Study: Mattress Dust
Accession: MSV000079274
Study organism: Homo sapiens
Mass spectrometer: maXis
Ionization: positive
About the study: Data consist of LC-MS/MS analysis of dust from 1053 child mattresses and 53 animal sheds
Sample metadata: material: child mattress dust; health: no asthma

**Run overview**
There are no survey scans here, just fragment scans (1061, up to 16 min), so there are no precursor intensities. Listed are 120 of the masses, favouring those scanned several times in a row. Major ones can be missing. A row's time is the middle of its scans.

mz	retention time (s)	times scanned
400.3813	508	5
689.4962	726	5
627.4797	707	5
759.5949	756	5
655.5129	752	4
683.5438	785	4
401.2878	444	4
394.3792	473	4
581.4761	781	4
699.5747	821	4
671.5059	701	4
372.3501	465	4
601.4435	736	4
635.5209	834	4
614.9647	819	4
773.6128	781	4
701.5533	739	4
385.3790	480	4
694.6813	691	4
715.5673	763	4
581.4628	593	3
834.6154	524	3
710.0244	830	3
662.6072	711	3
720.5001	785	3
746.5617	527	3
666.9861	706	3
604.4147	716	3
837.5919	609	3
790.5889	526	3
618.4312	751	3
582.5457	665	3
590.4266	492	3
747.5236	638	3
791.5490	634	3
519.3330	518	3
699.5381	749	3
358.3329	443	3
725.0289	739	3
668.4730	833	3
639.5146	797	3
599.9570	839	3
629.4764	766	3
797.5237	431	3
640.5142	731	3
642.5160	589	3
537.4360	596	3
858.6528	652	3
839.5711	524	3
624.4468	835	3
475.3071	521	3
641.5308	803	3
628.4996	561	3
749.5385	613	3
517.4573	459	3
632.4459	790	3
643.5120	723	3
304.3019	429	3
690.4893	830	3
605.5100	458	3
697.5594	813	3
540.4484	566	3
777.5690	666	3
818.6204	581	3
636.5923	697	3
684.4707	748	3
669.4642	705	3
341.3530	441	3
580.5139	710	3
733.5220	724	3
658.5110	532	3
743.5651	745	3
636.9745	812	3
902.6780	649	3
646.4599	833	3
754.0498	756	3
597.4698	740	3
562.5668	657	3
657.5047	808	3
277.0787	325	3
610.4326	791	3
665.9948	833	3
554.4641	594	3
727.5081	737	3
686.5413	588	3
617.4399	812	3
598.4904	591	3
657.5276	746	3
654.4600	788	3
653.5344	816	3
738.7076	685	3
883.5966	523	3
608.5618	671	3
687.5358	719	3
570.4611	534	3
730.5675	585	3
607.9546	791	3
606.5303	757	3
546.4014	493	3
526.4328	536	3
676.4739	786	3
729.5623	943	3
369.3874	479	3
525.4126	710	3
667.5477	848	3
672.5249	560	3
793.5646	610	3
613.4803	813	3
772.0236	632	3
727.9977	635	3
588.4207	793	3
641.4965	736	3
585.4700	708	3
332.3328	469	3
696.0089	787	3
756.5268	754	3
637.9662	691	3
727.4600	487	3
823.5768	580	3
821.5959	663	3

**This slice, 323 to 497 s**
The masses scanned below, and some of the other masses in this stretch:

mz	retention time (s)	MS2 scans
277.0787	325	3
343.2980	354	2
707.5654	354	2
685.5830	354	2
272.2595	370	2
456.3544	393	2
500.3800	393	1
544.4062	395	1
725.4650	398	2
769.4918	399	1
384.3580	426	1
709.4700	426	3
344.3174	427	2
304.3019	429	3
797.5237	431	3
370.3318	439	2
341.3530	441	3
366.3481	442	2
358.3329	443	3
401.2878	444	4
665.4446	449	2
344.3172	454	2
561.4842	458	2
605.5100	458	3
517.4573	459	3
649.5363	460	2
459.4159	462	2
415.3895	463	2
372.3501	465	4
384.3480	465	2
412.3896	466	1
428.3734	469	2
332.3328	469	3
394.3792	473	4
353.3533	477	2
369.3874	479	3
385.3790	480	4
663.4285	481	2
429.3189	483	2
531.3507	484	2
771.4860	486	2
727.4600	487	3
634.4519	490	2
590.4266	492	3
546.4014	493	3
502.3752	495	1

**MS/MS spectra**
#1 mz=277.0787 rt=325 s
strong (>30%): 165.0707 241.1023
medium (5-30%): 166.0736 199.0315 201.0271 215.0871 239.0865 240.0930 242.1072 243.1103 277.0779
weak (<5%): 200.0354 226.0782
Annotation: Composition C19H14Cl+; not identified further. Confidence 1.00.
Fragment ions: 165.0707 = C13H9+; 199.0315 = C13H8Cl+; 215.0871 = C17H11+; 241.1023 = C19H13+; 277.0779 = precursor

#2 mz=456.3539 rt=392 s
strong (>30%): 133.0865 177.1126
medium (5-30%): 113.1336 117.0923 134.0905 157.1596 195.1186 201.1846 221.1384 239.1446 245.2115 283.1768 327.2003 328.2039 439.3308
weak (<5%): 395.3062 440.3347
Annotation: Ion C22H50NO8+, likely [M+NH4]+ of C22H46O8; structure open. Confidence 0.99.
Fragment ions: 113.1336 = C8H17+; 117.0923 = C6H13O2+; 133.0865 = C6H13O3+; 157.1596 = C10H21O+; 177.1126 = C8H17O4+; 195.1186 = C15H15+; 201.1846 = C12H25O2+; 221.1384 = C10H21O5+; 245.2115 = C14H29O3+; 283.1768 = C12H27O7+; 327.2003 = C14H31O8+; 439.3308 = C22H47O8+

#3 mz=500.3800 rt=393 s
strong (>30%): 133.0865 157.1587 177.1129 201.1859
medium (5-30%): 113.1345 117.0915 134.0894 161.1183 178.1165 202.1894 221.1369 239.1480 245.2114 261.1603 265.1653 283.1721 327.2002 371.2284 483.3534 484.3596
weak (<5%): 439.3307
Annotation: Ion C24H54NO9+, likely [M+NH4]+ of C24H50O9; structure open. Confidence 0.96.
Fragment ions: 117.0915 = C6H13O2+; 133.0865 = C6H13O3+; 157.1587 = C10H21O+; 161.1183 = C8H17O3+; 177.1129 = C8H17O4+; 201.1859 = C12H25O2+; 221.1369 = C10H21O5+; 239.1480 = C10H23O6+; 245.2114 = C14H29O3+; 265.1653 = C12H25O6+; 283.1721 = C12H27O7+; 327.2002 = C14H31O8+; 371.2284 = C16H35O9+; 439.3307 = C22H47O8+; 483.3534 = C24H51O9+
Chance of each structure for C24H50O9 [M+NH4]+: CCCCCCCCOCCOCCOCCOCCOCCOCCOCCOCCO, p=0.47; CCCCC(CC)COCCOCCOCCOCCOCCOCCOCCOCCO, p=0.09; other, p=0.44

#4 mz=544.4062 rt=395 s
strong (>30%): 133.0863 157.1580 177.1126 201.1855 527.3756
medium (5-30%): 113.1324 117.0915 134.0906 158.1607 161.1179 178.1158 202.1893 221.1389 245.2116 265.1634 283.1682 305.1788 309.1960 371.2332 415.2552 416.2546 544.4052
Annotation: Tentatively CCCCCCCCOCCOCCOCCOCCOCCOCCOCCOCCOCCO (C26H54O10, [M+NH4]+). Confidence 0.51. Class: Organooxygen compounds.
Fragment ions: 113.1324 = C8H17+; 117.0915 = C6H13O2+; 133.0863 = C6H13O3+; 157.1580 = C10H21O+; 161.1179 = C8H17O3+; 177.1126 = C8H17O4+; 201.1855 = C12H25O2+; 221.1389 = C10H21O5+; 245.2116 = C14H29O3+; 265.1634 = C12H25O6+; 283.1682 = C19H23O2+; 415.2552 = C18H39O10+; 527.3756 = C26H55O10+; 544.4052 = precursor
Chance of each structure for C26H54O10 [M+NH4]+: CCCCCCCCOCCOCCOCCOCCOCCOCCOCCOCCOCCO, p=0.51; CCCCC(CC)COCCOCCOCCOCCOCCOCCOCCOCCOCCO, p=0.06; other, p=0.43

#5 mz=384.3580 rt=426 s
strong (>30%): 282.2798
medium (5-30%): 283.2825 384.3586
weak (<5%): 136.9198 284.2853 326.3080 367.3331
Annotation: Level 4: C22H45N3O2 | [M+H]+.
Fragment ions: 282.2798 = C18H36NO+; 326.3080 = C20H40NO2+; 384.3586 = precursor

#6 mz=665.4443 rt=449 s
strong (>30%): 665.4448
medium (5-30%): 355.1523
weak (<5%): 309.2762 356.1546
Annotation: Ion formula probably C34H65O12+. This ion alone may not settle the call. Confidence 0.66.
Fragment ions: 309.2762 = C20H37O2+; 355.1523 = C21H23O5+; 665.4448 = precursor

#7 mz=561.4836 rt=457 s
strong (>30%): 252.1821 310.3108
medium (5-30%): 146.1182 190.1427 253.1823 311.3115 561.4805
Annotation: Tentative formulas, best first: C31H65N2O6+ 0.12.

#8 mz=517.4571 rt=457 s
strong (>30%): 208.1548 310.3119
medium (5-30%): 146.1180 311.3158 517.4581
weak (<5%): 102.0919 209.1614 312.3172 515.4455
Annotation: Tentative formulas, best first: C29H61N2O5+ 0.19.

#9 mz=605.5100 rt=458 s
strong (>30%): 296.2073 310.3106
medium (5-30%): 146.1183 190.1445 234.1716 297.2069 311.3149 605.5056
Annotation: Tentative formulas, best first: C33H69N2O7+ 0.33.

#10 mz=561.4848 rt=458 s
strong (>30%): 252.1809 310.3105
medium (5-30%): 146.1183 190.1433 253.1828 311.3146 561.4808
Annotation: Tentative formulas, best first: C31H65N2O6+ 0.75. If C31H65N2O6+: peaks explained: 310.3105 C20H40NO+, 252.1809 C11H26NO5+, 190.1433 C9H20NO3+, 146.1183 C7H16NO2+.

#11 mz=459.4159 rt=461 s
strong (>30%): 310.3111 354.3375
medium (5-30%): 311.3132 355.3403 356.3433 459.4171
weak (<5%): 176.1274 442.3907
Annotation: Ion C26H55N2O4+, likely [M+H]+ of C26H54N2O4; structure open. Confidence 0.81.
Fragment ions: 310.3111 = C20H40NO+; 354.3375 = C22H44NO2+; 442.3907 = C26H52NO4+; 459.4171 = precursor
Chance of each structure for C26H54N2O4 [M+H]+: CCCCCCCCCCCCCCCCCC(=O)N(CCO)CCN(CCO)CCO (in silico), p=0.22; other, p=0.78

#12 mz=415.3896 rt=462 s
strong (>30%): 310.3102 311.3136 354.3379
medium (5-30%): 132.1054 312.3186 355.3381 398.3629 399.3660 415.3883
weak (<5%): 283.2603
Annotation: Ion formula probably C24H51N2O3+. Confidence 0.61.
Fragment ions: 283.2603 = C18H35O2+; 310.3102 = C20H40NO+; 354.3379 = C22H44NO2+; 398.3629 = C24H48NO3+; 415.3883 = precursor
Chance of each structure for C24H50N2O3 [M+H]+: N-[2-[bis(2-hydroxyethyl)amino]ethyl]octadecanamide, CCCCCCCCCCCCCCCCCC(=O)NCCN(CCO)CCO, p=0.07; CCCCCCCCCCCCCCCCCC(=O)N(CCO)CCNCCO (in silico), p=0.05; N-[2-[2-(2-aminoethoxy)ethoxy]ethyl]octadecanamide, CCCCCCCCCCCCCCCCCC(=O)NCCOCCOCCN, p=0.03; other, p=0.85

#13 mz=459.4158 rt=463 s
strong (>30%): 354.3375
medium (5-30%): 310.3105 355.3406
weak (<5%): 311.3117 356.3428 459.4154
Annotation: Ion C26H55N2O4+, likely [M+H]+ of C26H54N2O4; structure open. Confidence 0.83.
Fragment ions: 310.3105 = C20H40NO+; 354.3375 = C22H44NO2+; 459.4154 = precursor
Chance of each structure for C26H54N2O4 [M+H]+: CCCCCCCCCCCCCCCCCC(=O)N(CCO)CCN(CCO)CCO (in silico), p=0.22; other, p=0.78

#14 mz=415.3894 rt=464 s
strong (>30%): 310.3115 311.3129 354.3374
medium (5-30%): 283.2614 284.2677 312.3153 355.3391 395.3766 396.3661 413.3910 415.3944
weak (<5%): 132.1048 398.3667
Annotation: Ion formula probably C24H51N2O3+.

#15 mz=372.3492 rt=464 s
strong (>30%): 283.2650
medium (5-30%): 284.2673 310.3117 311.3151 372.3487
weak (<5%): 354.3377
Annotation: Ion C22H46NO3+, likely [M+H]+ of C22H45NO3; structure open. Confidence 0.82.
Fragment ions: 283.2650 = C18H35O2+; 310.3117 = C20H40NO+; 372.3487 = precursor
Chance of each structure for C22H46NO3 [M]+: 2-hexadecanoyloxyethyl-(2-hydroxyethyl)-dimethylazanium, CCCCCCCCCCCCCCCC(=O)OCC[N+](C)(C)CCO, p=0.11; other, p=0.89

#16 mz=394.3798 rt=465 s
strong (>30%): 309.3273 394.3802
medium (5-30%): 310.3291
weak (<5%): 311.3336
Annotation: Ion formula probably C24H48N3O+. Confidence 0.73.
Fragment ions: 309.3273 = C20H41N2+; 394.3802 = precursor
Chance of each structure: N-[2-(2-heptadecyl-4,5-dihydroimidazol-1-yl)ethyl]acetamide, CCCCCCCCCCCCCCCCCC1=NCCN1CCNC(C)=O as [M+H]+, p=0.14; CCCCCCCCCCCCCCCC1=NCC[N+]1(CC)CCNC(C)=O as [M]+ (in silico), p=0.06; CCCCCCCCCCCCCCCC1=NCC[N+]1(CC)C(C)NC(C)=O as [M]+ (in silico), p=0.03; other, p=0.77

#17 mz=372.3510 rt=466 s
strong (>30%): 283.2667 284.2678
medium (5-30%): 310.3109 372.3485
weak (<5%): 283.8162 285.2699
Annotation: Composition C22H46NO3+; not identified further. Some main peaks are unassigned, so the spectrum may be mixed.

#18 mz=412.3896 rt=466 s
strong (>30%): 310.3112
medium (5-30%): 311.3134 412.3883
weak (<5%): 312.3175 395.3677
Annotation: Ion C24H50N3O2+, likely [M+H]+ of C24H49N3O2; structure open. Confidence 0.97.
Fragment ions: 310.3112 = C20H40NO+; 412.3883 = precursor
Chance of each structure for C24H49N3O2 [M+H]+: N-[2-(2-acetamidoethylamino)ethyl]octadecanamide, CCCCCCCCCCCCCCCCCC(=O)NCCNCCNC(C)=O, p=0.40; other, p=0.60

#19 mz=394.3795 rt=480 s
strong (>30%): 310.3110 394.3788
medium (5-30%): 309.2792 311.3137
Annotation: Ion formula probably C24H48N3O+. This ion alone may not settle the call. Confidence 0.75.
Fragment ions: 310.3110 = C20H40NO+; 394.3788 = precursor

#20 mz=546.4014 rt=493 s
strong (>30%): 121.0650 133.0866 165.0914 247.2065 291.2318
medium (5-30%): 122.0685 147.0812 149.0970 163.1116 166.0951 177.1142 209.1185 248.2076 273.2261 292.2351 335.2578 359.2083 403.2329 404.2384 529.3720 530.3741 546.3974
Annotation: Composition C29H56NO8+; not identified further. Confidence 1.00.
Fragment ions: 121.0650 = C8H9O+; 147.0812 = C10H11O+; 149.0970 = C10H13O+; 163.1116 = C11H15O+; 165.0914 = C10H13O2+; 209.1185 = C12H17O3+; 247.2065 = C17H27O+; 291.2318 = C19H31O2+; 359.2083 = C18H31O7+; 403.2329 = C20H35O8+; 529.3720 = C29H53O8+; 546.3974 = precursor

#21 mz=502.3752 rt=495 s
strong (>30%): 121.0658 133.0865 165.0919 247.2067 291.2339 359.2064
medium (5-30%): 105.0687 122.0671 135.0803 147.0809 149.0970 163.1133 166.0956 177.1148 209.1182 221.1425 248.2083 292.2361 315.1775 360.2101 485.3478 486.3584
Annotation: Composition C27H52NO7+; not identified further. Confidence 1.00.
Fragment ions: 105.0687 = C8H9+; 121.0658 = C8H9O+; 135.0803 = C9H11O+; 147.0809 = C10H11O+; 149.0970 = C10H13O+; 163.1133 = C11H15O+; 165.0919 = C10H13O2+; 209.1182 = C12H17O3+; 247.2067 = C17H27O+; 315.1775 = C16H27O6+; 359.2064 = C18H31O7+; 485.3478 = C27H49O7+

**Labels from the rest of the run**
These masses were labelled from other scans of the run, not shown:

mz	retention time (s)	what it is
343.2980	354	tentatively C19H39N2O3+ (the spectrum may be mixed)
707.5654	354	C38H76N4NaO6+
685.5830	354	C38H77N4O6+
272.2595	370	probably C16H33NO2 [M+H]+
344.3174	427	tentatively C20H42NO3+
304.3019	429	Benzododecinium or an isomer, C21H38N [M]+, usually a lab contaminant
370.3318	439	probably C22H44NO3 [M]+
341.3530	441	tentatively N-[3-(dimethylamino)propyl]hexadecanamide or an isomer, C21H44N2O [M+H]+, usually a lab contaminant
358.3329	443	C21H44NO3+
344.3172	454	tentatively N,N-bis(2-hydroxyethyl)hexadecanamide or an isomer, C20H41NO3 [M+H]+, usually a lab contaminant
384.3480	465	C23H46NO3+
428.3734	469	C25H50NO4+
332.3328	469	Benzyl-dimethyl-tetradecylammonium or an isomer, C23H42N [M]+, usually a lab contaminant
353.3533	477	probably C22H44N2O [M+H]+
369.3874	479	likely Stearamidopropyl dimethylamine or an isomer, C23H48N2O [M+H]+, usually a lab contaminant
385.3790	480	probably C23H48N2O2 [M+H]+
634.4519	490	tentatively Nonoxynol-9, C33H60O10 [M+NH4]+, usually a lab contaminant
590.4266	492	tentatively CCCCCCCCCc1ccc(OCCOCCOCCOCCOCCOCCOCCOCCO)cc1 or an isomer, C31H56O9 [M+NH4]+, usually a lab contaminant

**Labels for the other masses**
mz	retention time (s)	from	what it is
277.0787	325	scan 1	C19H14Cl+
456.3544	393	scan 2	probably C22H46O8 [M+NH4]+
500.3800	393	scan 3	probably C24H50O9 [M+NH4]+
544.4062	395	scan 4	tentatively CCCCCCCCOCCOCCOCCOCCOCCOCCOCCOCCOCCO, C26H54O10 [M+NH4]+, usually a lab contaminant
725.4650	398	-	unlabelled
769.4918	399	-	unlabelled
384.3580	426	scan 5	probably C22H45N3O2 [M+H]+
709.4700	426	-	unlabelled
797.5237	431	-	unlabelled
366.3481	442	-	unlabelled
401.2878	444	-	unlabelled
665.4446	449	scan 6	tentatively C34H65O12+
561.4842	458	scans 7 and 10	unlabelled
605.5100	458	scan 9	unlabelled
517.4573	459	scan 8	unlabelled
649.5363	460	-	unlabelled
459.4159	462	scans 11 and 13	probably C26H54N2O4 [M+H]+
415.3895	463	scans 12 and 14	tentatively C24H51N2O3+
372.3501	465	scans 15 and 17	probably C22H45NO3 [M+H]+
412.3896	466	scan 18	probably C24H49N3O2 [M+H]+
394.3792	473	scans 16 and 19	tentatively C24H48N3O+
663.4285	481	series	likely an ethoxylated polymer, in a series with steps of C2H4O
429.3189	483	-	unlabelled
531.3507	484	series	likely an ethoxylated polymer, in a series with steps of C2H4O
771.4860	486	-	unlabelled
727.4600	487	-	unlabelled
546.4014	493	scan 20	C29H56NO8+, in a PEG-type series, so probably a contaminant
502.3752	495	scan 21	C27H52NO7+, in a PEG-type series, so probably a contaminant